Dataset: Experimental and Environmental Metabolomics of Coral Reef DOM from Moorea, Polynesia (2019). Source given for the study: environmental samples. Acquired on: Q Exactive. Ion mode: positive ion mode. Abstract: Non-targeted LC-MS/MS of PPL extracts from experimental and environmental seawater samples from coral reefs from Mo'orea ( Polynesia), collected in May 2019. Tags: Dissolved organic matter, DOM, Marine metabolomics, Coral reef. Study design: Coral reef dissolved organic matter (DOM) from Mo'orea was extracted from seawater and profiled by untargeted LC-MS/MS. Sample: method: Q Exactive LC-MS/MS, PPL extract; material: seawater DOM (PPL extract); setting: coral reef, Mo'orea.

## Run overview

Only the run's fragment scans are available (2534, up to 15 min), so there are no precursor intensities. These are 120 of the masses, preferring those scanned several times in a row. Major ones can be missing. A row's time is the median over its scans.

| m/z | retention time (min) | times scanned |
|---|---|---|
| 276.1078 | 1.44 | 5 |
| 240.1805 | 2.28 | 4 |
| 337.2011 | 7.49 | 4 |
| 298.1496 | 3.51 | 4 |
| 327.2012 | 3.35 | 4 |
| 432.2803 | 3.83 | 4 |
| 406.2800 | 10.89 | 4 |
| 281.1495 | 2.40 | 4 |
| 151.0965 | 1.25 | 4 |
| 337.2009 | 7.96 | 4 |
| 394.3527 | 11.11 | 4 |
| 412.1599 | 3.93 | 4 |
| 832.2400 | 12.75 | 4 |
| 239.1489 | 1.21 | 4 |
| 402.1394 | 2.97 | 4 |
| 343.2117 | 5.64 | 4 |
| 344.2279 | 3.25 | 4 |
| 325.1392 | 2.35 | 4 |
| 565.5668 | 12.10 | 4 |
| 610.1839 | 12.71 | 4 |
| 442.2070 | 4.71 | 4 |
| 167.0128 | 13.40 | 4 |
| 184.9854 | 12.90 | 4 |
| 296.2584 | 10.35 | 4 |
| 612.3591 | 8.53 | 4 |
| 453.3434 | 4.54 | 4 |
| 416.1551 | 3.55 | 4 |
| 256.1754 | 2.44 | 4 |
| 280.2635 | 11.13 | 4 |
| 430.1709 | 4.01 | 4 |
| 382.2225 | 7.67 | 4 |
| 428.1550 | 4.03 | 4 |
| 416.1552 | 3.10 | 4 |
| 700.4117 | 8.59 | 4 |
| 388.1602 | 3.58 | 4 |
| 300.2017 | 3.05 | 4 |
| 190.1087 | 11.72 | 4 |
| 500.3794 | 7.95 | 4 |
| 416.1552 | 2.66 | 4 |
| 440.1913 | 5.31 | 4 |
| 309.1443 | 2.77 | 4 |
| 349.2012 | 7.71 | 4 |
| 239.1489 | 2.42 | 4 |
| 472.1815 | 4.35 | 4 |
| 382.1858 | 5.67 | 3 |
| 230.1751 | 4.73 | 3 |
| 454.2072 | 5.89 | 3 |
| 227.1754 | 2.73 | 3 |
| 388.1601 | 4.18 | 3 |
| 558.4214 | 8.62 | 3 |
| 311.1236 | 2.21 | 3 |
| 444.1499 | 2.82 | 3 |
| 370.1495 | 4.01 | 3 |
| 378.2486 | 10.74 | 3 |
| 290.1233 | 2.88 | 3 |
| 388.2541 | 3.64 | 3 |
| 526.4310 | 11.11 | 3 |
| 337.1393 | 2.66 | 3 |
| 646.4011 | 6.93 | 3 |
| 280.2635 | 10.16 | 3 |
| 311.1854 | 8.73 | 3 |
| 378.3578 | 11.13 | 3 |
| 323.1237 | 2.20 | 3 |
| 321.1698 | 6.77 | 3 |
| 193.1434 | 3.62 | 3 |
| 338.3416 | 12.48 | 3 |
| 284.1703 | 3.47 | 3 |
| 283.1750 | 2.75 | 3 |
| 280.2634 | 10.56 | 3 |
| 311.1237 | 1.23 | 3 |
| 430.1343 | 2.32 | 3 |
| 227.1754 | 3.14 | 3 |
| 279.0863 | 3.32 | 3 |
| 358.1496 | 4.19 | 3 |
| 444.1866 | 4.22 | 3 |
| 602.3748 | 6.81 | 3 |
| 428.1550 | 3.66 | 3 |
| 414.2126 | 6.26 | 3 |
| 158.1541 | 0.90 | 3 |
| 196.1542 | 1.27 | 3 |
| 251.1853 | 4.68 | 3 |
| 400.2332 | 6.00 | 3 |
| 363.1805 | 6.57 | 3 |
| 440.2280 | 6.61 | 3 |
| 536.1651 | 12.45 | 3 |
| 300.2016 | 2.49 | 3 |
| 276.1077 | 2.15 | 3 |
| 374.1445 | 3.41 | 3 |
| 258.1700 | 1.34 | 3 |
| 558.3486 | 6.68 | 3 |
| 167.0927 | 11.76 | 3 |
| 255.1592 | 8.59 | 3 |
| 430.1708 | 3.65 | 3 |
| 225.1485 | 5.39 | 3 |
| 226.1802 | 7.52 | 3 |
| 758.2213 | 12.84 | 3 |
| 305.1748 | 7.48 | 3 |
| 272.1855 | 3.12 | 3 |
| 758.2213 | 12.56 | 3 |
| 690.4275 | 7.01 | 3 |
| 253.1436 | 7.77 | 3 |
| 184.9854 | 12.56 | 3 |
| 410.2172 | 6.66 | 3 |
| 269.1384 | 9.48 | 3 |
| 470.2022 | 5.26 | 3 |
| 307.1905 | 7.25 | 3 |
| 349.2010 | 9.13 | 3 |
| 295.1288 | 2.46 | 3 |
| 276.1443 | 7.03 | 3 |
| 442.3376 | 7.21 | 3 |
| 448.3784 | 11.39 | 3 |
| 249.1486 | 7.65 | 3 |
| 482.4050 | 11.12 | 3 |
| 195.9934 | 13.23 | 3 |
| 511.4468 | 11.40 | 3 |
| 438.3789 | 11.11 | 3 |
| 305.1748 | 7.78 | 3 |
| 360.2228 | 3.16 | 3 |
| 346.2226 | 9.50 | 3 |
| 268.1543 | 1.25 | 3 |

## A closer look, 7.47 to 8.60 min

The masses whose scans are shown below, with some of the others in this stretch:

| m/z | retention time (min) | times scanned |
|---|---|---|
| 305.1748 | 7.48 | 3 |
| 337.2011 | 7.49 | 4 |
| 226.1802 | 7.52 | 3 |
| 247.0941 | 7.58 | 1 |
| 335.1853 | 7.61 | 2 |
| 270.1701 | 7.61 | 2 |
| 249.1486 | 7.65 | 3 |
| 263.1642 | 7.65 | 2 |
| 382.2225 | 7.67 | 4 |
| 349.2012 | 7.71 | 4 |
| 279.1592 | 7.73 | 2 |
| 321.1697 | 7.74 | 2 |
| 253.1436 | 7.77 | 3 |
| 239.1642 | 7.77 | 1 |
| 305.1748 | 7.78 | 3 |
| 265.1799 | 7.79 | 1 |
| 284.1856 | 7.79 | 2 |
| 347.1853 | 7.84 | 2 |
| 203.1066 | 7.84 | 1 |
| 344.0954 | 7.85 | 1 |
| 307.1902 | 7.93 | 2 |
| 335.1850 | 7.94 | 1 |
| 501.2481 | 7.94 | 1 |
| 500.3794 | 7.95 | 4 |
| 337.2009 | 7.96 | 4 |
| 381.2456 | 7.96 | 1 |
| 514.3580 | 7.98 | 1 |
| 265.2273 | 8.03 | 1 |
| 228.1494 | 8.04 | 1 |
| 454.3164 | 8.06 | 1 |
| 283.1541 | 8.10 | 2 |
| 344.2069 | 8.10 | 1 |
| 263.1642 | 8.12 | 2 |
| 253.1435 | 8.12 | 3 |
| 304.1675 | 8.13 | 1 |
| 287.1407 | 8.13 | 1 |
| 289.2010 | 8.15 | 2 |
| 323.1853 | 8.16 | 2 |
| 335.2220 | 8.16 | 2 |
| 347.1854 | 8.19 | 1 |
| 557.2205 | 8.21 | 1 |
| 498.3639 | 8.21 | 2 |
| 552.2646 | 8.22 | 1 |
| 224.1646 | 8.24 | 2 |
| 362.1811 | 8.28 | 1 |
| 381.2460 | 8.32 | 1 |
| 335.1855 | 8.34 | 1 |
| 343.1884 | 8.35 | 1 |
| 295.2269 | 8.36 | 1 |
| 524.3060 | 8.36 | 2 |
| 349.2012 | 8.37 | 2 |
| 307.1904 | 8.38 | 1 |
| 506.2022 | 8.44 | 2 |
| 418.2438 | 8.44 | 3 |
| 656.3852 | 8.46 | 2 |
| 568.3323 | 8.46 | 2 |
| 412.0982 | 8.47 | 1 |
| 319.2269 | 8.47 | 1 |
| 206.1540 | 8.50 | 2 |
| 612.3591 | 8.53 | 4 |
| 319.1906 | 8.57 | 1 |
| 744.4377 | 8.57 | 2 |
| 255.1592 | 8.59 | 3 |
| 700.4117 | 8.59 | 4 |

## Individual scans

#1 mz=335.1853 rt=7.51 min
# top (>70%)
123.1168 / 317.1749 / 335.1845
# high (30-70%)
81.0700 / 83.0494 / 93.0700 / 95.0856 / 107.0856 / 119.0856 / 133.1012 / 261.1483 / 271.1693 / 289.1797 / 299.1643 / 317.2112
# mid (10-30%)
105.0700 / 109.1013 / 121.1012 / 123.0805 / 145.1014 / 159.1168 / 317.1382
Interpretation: Composition C19H27O5+; not identified further.
Assigned peaks:
- 81.0700 = C6H9+
- 83.0494 = C5H7O+
- 93.0700 = C7H9+
- 95.0856 = C7H11+
- 105.0700 = C8H9+
- 107.0856 = C8H11+
- 109.1013 = C8H13+
- 119.0856 = C9H11+
- 121.1012 = C9H13+
- 123.0805 = C8H11O+
- 123.1168 = C9H15+
- 133.1012 = C10H13+
- 145.1014 = C11H13+
- 159.1168 = C12H15+
- 261.1483 = C16H21O3+ (loss of C3H6O2)
- 271.1693 = C18H23O2+ (loss of CH2O2 + H2O)
- 289.1797 = C18H25O3+ (loss of CH2O2)
- 299.1643 = C19H23O3+ (loss of 2 H2O)
- 317.1749 = C19H25O4+ (loss of H2O)
- 335.1845 = precursor

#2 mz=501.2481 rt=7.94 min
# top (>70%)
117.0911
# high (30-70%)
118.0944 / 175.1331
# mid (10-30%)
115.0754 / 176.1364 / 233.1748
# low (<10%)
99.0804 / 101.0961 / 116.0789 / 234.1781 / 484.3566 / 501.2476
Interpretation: Fragments with one fitting formula: 117.0911 C6H13O2+, 115.0754 C6H11O2+, 101.0961 C6H13O+, 99.0804 C6H11O+.

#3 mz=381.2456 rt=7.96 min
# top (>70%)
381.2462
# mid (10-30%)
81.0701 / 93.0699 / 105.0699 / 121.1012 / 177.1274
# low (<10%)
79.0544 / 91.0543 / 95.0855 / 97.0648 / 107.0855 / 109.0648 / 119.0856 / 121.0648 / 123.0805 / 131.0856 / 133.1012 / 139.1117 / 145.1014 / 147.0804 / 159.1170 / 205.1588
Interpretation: Candidate ion formulas, none certain: C22H37O3S+, score 0.54. Under C22H37O3S+: assigned ions: 205.1588 C14H21O+, 177.1274 C12H17O+, 159.1170 C12H15+, 147.0804 C10H11O+, 145.1014 C11H13+, 139.1117 C9H15O+, 133.1012 C10H13+, 131.0856 C10H11+, 123.0805 C8H11O+, 121.1012 C9H13+, 121.0648 C8H9O+, 119.0856 C9H11+, 109.0648 C7H9O+, 107.0855 C8H11+, 105.0699 C8H9+, 97.0648 C6H9O+, 95.0855 C7H11+, 93.0699 C7H9+, 91.0543 C7H7+, 81.0701 C6H9+, 79.0544 C6H7+.

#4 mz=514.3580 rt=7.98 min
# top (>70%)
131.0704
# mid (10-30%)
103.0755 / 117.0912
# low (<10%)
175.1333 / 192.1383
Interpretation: Ion C24H52NO10+, likely [M+NH4]+ of C24H48O10; structure open. Class: Organooxygen compounds.
Candidates for C24H48O10 [M+NH4]+, with the chance of each:
- CC(O)COC(C)COC(C)COC(C)COC(C)COC(C)COC(C)COC(C)C(=O)O (in silico), p=13%
- CC(O)COC(C)COC(C)COC(C)COC(C)COC(C)COC(C)COCCC(=O)O, p=10%
- CC(O)COC(C)COC(C)COC(C)C(=O)OC(C)COC(C)COC(C)COC(C)CO, p=4%
- none of these, p=73%
Assigned peaks:
- 103.0755 = C5H11O2+
- 117.0912 = C6H13O2+
- 131.0704 = C6H11O3+
- 175.1333 = C9H19O3+
- 192.1383 = C12H18NO+

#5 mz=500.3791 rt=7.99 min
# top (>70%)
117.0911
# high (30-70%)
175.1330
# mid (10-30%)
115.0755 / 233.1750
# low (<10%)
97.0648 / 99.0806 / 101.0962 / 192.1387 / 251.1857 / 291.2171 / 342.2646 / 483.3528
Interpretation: [M+NH4]+ of C24H50O9, probably PPG (8), CC(O)COC(C)COC(C)COC(C)COC(C)COC(C)COC(C)COC(C)CO.
Candidates for C24H50O9 [M+NH4]+, with the chance of each:
- PPG (8), CC(O)COC(C)COC(C)COC(C)COC(C)COC(C)COC(C)COC(C)CO, p=76%
- OCCCOCCCOCCCOCCCOCCCOCCCOCCCOCCCO, p=5%
- CC(O)COC(C)COC(C)COC(C)COCC(C)OCC(C)OCC(C)OCC(C)O, p=4%
- none of these, p=15%
Assigned peaks:
- 97.0648 = C6H9O+
- 99.0806 = C6H11O+
- 101.0962 = C6H13O+
- 115.0755 = C6H11O2+
- 117.0911 = C6H13O2+
- 175.1330 = C9H19O3+
- 192.1387 = C12H18NO+
- 233.1750 = C12H25O4+
- 251.1857 = C12H27O5+
- 483.3528 = C24H51O9+ (loss of NH3)

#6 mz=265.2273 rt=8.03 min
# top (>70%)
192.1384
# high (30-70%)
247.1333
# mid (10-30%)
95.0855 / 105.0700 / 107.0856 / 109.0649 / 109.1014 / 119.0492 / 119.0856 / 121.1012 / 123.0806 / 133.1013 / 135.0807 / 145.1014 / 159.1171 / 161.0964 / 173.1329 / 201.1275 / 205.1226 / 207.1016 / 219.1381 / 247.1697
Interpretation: Best ion formula, uncertain: C16H29N2O+. This spectrum alone may not be enough to confirm it.
Assigned peaks:
- 95.0855 = C7H11+
- 105.0700 = C8H9+
- 107.0856 = C8H11+
- 109.0649 = C7H9O+
- 109.1014 = C8H13+
- 119.0492 = C8H7O+
- 119.0856 = C9H11+
- 121.1012 = C9H13+
- 123.0806 = C8H11O+
- 133.1013 = C10H13+
- 135.0807 = C9H11O+
- 145.1014 = C11H13+
- 173.1329 = C13H17+
- 192.1384 = C12H18NO+ (loss of C4H11N)

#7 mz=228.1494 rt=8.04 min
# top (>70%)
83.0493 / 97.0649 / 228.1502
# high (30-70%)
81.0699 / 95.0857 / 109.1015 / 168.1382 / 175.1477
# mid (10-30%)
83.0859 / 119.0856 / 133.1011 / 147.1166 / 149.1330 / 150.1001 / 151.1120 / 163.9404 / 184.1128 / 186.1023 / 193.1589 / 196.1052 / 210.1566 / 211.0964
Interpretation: Best ion formula, uncertain: C14H18N3+. This scan alone may not settle the call.

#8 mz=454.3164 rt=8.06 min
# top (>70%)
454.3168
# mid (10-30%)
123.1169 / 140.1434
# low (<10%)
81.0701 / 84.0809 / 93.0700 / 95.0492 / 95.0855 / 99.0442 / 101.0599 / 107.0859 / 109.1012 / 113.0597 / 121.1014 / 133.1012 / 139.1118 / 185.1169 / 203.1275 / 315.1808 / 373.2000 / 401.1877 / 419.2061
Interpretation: Best ion formula, uncertain: C25H44NO6+.
Assigned peaks:
- 81.0701 = C6H9+
- 84.0809 = C5H10N+
- 93.0700 = C7H9+
- 95.0492 = C6H7O+
- 95.0855 = C7H11+
- 99.0442 = C5H7O2+
- 101.0599 = C5H9O2+
- 107.0859 = C8H11+
- 109.1012 = C8H13+
- 113.0597 = C6H9O2+
- 121.1014 = C9H13+
- 123.1169 = C9H15+
- 133.1012 = C10H13+
- 139.1118 = C9H15O+
- 140.1434 = C9H18N+
- 185.1169 = C10H17O3+
- 203.1275 = C10H19O4+
- 315.1808 = C16H27O6+
- 454.3168 = precursor

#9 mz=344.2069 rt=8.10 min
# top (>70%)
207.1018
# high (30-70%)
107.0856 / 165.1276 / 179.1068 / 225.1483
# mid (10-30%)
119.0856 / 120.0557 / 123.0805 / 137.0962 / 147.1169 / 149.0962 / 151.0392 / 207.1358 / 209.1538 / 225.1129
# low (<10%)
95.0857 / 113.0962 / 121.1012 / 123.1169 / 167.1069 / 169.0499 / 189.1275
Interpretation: Best ion formula, uncertain: C17H30NO6+. Another ion of the same compound would help confirm this.
Assigned peaks:
- 95.0857 = C7H11+
- 107.0856 = C8H11+
- 113.0962 = C7H13O+
- 119.0856 = C9H11+
- 121.1012 = C9H13+
- 123.0805 = C8H11O+
- 123.1169 = C9H15+
- 137.0962 = C9H13O+
- 147.1169 = C11H15+
- 149.0962 = C10H13O+
- 151.0392 = C8H7O3+
- 165.1276 = C11H17O+
- 167.1069 = C10H15O2+
- 169.0499 = C8H9O4+
- 179.1068 = C11H15O2+
- 189.1275 = C13H17O+
- 209.1538 = C13H21O2+
- 225.1129 = C12H17O4+
- 225.1483 = C13H21O3+

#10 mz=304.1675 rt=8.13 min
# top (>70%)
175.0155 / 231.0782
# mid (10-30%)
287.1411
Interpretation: Ion C14H27NO4P+, likely [M+NH4]+ of C14H23O4P; structure open.
Candidates for C14H23O4P [M+NH4]+, with the chance of each:
- dibutyl phenyl phosphate, CCCCOP(=O)(OCCCC)Oc1ccccc1, p=10%
- (2,4-ditert-butylphenyl) dihydrogen phosphate, CC(C)(C)c1ccc(OP(=O)(O)O)c(C(C)(C)C)c1, p=9%
- (3,5-ditert-butylphenyl) dihydrogen phosphate, CC(C)(C)c1cc(OP(=O)(O)O)cc(C(C)(C)C)c1, p=5%
- none of these, p=76%
Assigned peaks:
- 175.0155 = C6H8O4P+
- 231.0782 = C10H16O4P+ (loss of C4H11N)
- 287.1411 = C14H24O4P+ (loss of NH3)

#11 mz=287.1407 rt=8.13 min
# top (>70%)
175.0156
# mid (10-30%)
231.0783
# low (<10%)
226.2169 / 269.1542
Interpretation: Elutes with scan 10, and the two masses fit one molecule, C14H23O4P, as [M+NH4]+ there and [M+H]+ here. That would make the ion C14H24O4P+.
Candidates for C14H23O4P [M+H]+, with the chance of each:
- dibutyl phenyl phosphate, CCCCOP(=O)(OCCCC)Oc1ccccc1, p=21%
- none of these, p=79%
Assigned peaks:
- 175.0156 = C6H8O4P+
- 231.0783 = C10H16O4P+ (loss of C4H8)

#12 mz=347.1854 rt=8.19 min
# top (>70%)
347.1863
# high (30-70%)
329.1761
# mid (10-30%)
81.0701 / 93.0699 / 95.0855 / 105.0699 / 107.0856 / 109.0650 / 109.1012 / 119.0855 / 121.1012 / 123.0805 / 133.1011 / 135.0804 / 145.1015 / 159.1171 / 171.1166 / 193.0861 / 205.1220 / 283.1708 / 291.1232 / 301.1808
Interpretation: Composition C20H27O5+; not identified further.
Assigned peaks:
- 81.0701 = C6H9+
- 93.0699 = C7H9+
- 95.0855 = C7H11+
- 105.0699 = C8H9+
- 107.0856 = C8H11+
- 109.0650 = C7H9O+
- 109.1012 = C8H13+
- 119.0855 = C9H11+
- 121.1012 = C9H13+
- 123.0805 = C8H11O+
- 133.1011 = C10H13+
- 135.0804 = C9H11O+
- 145.1015 = C11H13+
- 159.1171 = C12H15+
- 171.1166 = C13H15+
- 193.0861 = C11H13O3+
- 205.1220 = C13H17O2+
- 291.1232 = C16H19O5+ (loss of C4H8)
- 301.1808 = C19H25O3+ (loss of CH2O2)
- 347.1863 = precursor

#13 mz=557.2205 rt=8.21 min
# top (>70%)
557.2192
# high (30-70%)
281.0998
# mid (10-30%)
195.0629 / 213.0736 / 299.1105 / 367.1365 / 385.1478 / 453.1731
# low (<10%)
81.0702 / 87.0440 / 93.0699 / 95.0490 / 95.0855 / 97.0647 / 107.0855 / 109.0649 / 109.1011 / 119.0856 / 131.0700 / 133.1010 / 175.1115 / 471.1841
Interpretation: Tentatively CC(O)CC(=O)OC(C)CC(=O)OC(C)CC(=O)OC(C)CC(=O)OC(C)CC(=O)OC(C)CC(=O)O (C24H38O13, [M+Na]+).
Candidates for C24H38O13 [M+Na]+, with the chance of each:
- CC(O)CC(=O)OC(C)CC(=O)OC(C)CC(=O)OC(C)CC(=O)OC(C)CC(=O)OC(C)CC(=O)O, p=53%
- none of these, p=47%
Assigned peaks:
- 81.0702 = C6H9+
- 87.0440 = C4H7O2+
- 93.0699 = C7H9+
- 95.0490 = C6H7O+
- 95.0855 = C7H11+
- 97.0647 = C6H9O+
- 107.0855 = C8H11+
- 109.0649 = C7H9O+
- 109.1011 = C8H13+
- 119.0856 = C9H11+
- 131.0700 = C6H11O3+
- 133.1010 = C10H13+
- 175.1115 = C12H15O+
- 195.0629 = C8H12NaO4+
- 213.0736 = C8H14NaO5+
- 281.0998 = C12H18NaO6+
- 299.1105 = C12H20NaO7+
- 367.1365 = C16H24NaO8+
- 385.1478 = C16H26NaO9+
- 453.1731 = C20H30NaO10+
- 471.1841 = C20H32NaO11+ (loss of C4H6O2)
- 557.2192 = precursor

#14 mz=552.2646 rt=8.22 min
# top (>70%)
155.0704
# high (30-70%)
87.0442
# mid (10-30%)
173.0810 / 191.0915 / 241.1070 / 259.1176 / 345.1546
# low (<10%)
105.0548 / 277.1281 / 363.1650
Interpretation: Elutes with scan 13, and together they fit one molecule, C24H38O13, as [M+Na]+ there and [M+NH4]+ here. [M+NH4]+ of C24H38O13, probably CC(O)CC(=O)OC(C)CC(=O)OC(C)CC(=O)OC(C)CC(=O)OC(C)CC(=O)OC(C)CC(=O)O.
Candidates for C24H38O13 [M+NH4]+, with the chance of each:
- CC(O)CC(=O)OC(C)CC(=O)OC(C)CC(=O)OC(C)CC(=O)OC(C)CC(=O)OC(C)CC(=O)O, p=76%
- none of these, p=24%
Assigned peaks:
- 87.0442 = C4H7O2+
- 105.0548 = C4H9O3+
- 155.0704 = C8H11O3+
- 173.0810 = C8H13O4+
- 191.0915 = C8H15O5+
- 241.1070 = C12H17O5+
- 259.1176 = C12H19O6+
- 277.1281 = C12H21O7+
- 345.1546 = C16H25O8+
- 363.1650 = C16H27O9+

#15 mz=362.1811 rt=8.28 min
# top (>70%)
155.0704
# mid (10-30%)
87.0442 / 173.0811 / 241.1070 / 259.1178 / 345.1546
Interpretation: Tentatively CC1CC(=O)OC(C)CC(=O)OC(C)CC(=O)OC(C)CC(=O)O1 (C16H24O8, [M+NH4]+).
Candidates for C16H24O8 [M+NH4]+, with the chance of each:
- CC1CC(=O)OC(C)CC(=O)OC(C)CC(=O)OC(C)CC(=O)O1, p=60%
- none of these, p=40%
Assigned peaks:
- 87.0442 = C4H7O2+
- 155.0704 = C8H11O3+
- 173.0811 = C8H13O4+
- 241.1070 = C12H17O5+
- 259.1178 = C12H19O6+
- 345.1546 = C16H25O8+ (loss of NH3)

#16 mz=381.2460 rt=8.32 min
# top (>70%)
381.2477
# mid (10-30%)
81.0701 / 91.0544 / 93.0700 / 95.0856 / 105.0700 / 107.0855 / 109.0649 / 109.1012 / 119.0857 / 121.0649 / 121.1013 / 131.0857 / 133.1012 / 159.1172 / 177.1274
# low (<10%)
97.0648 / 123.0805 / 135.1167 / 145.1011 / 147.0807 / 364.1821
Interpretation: Candidate ion formulas, none certain: C22H37O3S+, score 0.53. Under C22H37O3S+: fragments: 177.1274 C12H17O+, 159.1172 C12H15+, 147.0807 C10H11O+, 145.1011 C11H13+, 135.1167 C10H15+, 133.1012 C10H13+, 131.0857 C10H11+, 123.0805 C8H11O+, 121.1013 C9H13+, 121.0649 C8H9O+, 119.0857 C9H11+, 109.1012 C8H13+, 109.0649 C7H9O+, 107.0855 C8H11+, 105.0700 C8H9+, 97.0648 C6H9O+, 95.0856 C7H11+, 93.0700 C7H9+, 91.0544 C7H7+, 81.0701 C6H9+.

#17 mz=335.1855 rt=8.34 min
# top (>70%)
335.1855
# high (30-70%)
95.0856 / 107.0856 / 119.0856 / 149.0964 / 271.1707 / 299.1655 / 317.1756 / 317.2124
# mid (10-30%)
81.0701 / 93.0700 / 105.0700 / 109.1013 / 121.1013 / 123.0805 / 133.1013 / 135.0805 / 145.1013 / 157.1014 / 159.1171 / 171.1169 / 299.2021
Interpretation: Composition C19H27O5+; not identified further.
Assigned peaks:
- 81.0701 = C6H9+
- 93.0700 = C7H9+
- 95.0856 = C7H11+
- 105.0700 = C8H9+
- 107.0856 = C8H11+
- 109.1013 = C8H13+
- 119.0856 = C9H11+
- 121.1013 = C9H13+
- 123.0805 = C8H11O+
- 133.1013 = C10H13+
- 135.0805 = C9H11O+
- 145.1013 = C11H13+
- 149.0964 = C10H13O+
- 157.1014 = C12H13+
- 159.1171 = C12H15+
- 171.1169 = C13H15+
- 317.1756 = C19H25O4+ (loss of H2O)
- 335.1855 = precursor

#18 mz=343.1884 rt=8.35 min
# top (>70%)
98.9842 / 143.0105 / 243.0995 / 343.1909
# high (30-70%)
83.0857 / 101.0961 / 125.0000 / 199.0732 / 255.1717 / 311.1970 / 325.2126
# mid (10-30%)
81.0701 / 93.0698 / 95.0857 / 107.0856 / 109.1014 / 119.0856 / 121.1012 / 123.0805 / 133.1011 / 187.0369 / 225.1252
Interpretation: Fragments with one fitting formula: 133.1011 C10H13+, 123.0805 C8H11O+, 121.1012 C9H13+, 119.0856 C9H11+, 109.1014 C8H13+, 107.0856 C8H11+, 101.0961 C6H13O+, 95.0857 C7H11+, 93.0698 C7H9+, 83.0857 C6H11+, 81.0701 C6H9+.

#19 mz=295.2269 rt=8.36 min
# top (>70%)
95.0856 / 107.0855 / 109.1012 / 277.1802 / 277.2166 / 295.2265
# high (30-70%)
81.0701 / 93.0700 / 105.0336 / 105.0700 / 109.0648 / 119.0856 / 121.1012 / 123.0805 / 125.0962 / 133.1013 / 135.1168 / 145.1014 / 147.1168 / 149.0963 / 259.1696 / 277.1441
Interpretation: Ion C18H31O3+, likely [M+H]+ of C18H30O3; structure open.
Assigned peaks:
- 81.0701 = C6H9+
- 93.0700 = C7H9+
- 95.0856 = C7H11+
- 105.0336 = C7H5O+
- 105.0700 = C8H9+
- 107.0855 = C8H11+
- 109.0648 = C7H9O+
- 109.1012 = C8H13+
- 119.0856 = C9H11+
- 121.1012 = C9H13+
- 123.0805 = C8H11O+
- 125.0962 = C8H13O+
- 133.1013 = C10H13+
- 135.1168 = C10H15+
- 145.1014 = C11H13+
- 147.1168 = C11H15+
- 149.0963 = C10H13O+
- 277.2166 = C18H29O2+ (loss of H2O)
- 295.2265 = precursor

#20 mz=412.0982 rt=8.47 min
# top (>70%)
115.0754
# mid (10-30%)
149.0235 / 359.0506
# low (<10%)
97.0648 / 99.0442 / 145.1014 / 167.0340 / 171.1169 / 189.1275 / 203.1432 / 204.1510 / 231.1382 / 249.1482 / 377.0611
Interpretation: Fragments with one fitting formula: 171.1169 C13H15+, 145.1014 C11H13+, 115.0754 C6H11O2+, 99.0442 C5H7O2+, 97.0648 C6H9O+. Candidate ion formulas, none certain: C19H23ClNO5S+, score 0.23.

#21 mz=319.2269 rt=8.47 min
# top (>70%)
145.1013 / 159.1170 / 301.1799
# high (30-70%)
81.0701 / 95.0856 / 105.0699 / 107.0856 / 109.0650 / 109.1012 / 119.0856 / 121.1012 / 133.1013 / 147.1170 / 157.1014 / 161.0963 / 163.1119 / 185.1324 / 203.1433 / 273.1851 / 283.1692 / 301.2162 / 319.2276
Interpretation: Composition C20H31O3+; not identified further.
Assigned peaks:
- 81.0701 = C6H9+
- 95.0856 = C7H11+
- 105.0699 = C8H9+
- 107.0856 = C8H11+
- 109.0650 = C7H9O+
- 109.1012 = C8H13+
- 119.0856 = C9H11+
- 121.1012 = C9H13+
- 133.1013 = C10H13+
- 145.1013 = C11H13+
- 147.1170 = C11H15+
- 157.1014 = C12H13+
- 159.1170 = C12H15+
- 161.0963 = C11H13O+
- 163.1119 = C11H15O+
- 185.1324 = C14H17+
- 203.1433 = C14H19O+
- 273.1851 = C18H25O2+ (loss of C2H6O)
- 301.2162 = C20H29O2+ (loss of H2O)
- 319.2276 = precursor

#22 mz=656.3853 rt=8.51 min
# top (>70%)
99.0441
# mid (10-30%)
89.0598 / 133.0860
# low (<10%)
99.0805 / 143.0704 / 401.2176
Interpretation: Ion C30H58NO14+, likely [M+NH4]+ of C30H54O14; structure open.
Assigned peaks:
- 89.0598 = C4H9O2+
- 99.0441 = C5H7O2+
- 99.0805 = C6H11O+
- 133.0860 = C6H13O3+
- 143.0704 = C7H11O3+

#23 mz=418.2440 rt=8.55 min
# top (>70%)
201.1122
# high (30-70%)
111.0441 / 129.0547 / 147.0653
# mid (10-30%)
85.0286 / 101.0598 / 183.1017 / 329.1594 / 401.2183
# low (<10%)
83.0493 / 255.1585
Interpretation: Composition C20H36NO8+; not identified further.
Assigned peaks:
- 83.0493 = C5H7O+
- 85.0286 = C4H5O2+
- 101.0598 = C5H9O2+
- 111.0441 = C6H7O2+
- 129.0547 = C6H9O3+
- 147.0653 = C6H11O4+
- 183.1017 = C10H15O3+
- 201.1122 = C10H17O4+
- 255.1585 = C14H23O4+
- 329.1594 = C16H25O7+ (loss of C4H11NO)
- 401.2183 = C20H33O8+ (loss of NH3)

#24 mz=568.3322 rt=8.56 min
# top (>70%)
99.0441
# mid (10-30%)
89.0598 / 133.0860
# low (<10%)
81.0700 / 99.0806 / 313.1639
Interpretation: Ion C26H50NO12+, likely [M+NH4]+ of C26H46O12; structure open.
Assigned peaks:
- 81.0700 = C6H9+
- 89.0598 = C4H9O2+
- 99.0441 = C5H7O2+
- 99.0806 = C6H11O+
- 133.0860 = C6H13O3+

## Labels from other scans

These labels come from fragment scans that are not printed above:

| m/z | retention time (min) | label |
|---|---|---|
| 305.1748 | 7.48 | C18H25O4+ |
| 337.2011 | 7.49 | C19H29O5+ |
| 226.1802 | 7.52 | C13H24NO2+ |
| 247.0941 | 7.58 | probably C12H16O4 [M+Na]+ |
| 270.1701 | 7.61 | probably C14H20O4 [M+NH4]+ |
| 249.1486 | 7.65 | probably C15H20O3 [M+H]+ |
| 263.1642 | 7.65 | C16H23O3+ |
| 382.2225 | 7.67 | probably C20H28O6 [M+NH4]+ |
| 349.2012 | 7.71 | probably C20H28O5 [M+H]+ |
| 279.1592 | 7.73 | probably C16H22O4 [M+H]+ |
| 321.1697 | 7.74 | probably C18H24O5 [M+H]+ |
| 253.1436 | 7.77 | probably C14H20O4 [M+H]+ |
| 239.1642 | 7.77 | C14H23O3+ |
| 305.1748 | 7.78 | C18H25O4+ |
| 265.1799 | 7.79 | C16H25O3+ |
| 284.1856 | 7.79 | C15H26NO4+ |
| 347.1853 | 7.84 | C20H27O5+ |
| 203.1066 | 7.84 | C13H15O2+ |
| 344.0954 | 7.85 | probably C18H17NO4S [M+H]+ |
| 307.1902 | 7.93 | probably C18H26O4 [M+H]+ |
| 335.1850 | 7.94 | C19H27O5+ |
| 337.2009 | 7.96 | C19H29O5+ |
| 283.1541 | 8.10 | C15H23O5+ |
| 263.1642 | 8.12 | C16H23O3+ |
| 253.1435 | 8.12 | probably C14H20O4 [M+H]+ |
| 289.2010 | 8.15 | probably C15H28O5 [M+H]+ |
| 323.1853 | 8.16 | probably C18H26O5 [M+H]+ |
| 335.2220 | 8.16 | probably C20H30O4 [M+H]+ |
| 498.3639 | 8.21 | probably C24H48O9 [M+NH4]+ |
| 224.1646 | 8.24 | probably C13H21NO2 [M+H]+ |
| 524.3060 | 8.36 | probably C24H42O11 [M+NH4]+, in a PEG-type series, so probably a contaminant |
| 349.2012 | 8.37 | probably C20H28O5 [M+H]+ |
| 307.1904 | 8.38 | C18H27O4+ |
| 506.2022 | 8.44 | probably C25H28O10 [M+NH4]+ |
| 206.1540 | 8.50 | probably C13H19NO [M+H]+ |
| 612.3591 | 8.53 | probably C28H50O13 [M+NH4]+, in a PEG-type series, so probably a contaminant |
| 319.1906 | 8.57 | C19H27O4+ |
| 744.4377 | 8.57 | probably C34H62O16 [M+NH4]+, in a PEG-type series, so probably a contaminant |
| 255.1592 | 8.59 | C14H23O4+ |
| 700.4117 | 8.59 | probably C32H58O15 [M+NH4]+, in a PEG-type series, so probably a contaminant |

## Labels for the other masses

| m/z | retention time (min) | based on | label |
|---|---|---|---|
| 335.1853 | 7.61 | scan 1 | C19H27O5+ |
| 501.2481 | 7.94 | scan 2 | unlabelled |
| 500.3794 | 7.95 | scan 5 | likely PPG (8), C24H50O9 [M+NH4]+, usually a lab contaminant |
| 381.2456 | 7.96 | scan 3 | unlabelled |
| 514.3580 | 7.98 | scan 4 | probably C24H48O10 [M+NH4]+ |
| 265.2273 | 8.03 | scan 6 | tentatively C16H29N2O+ |
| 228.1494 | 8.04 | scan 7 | tentatively C14H18N3+ |
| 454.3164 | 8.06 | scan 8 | tentatively C25H44NO6+ |
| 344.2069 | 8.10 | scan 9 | tentatively C17H30NO6+ |
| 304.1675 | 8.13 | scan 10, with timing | probably [M+NH4]+ of the molecule that gives 287.1407 (C14H23O4P) |
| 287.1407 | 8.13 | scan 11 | probably C14H23O4P [M+H]+ |
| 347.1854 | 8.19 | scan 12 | C20H27O5+ |
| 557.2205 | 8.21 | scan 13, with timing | probably [M+Na]+ of the molecule that gives 552.2646 (C24H38O13), usually a lab contaminant |
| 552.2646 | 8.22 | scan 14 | likely CC(O)CC(=O)OC(C)CC(=O)OC(C)CC(=O)OC(C)CC(=O)OC(C)CC(=O)OC(C)CC(=O)O, C24H38O13 [M+NH4]+, usually a lab contaminant |
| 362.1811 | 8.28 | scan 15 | tentatively CC1CC(=O)OC(C)CC(=O)OC(C)CC(=O)OC(C)CC(=O)O1, C16H24O8 [M+NH4]+ |
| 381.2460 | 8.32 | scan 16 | unlabelled |
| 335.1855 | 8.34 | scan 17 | C19H27O5+ |
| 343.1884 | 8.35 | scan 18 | unlabelled |
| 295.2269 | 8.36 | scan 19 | probably C18H30O3 [M+H]+ |
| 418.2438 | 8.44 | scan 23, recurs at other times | C20H36NO8+ (perhaps background, or a peak's tail) |
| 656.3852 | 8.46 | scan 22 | probably C30H54O14 [M+NH4]+, in a PEG-type series, so probably a contaminant |
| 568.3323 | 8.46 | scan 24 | probably C26H46O12 [M+NH4]+, in a PEG-type series, so probably a contaminant |
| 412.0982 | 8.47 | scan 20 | unlabelled |
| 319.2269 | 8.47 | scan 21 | C20H31O3+ |

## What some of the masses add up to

- At 8.13 min, 2 masses probably come from one molecule, C14H23O4P: 287.1407 [M+H]+ and 304.1675 [M+NH4]+.
- At 8.22 min, 2 masses probably come from one molecule, likely CC(O)CC(=O)OC(C)CC(=O)OC(C)CC(=O)OC(C)CC(=O)OC(C)CC(=O)OC(C)CC(=O)O (C24H38O13), usually a lab contaminant: 552.2646 [M+NH4]+ and 557.2205 [M+Na]+.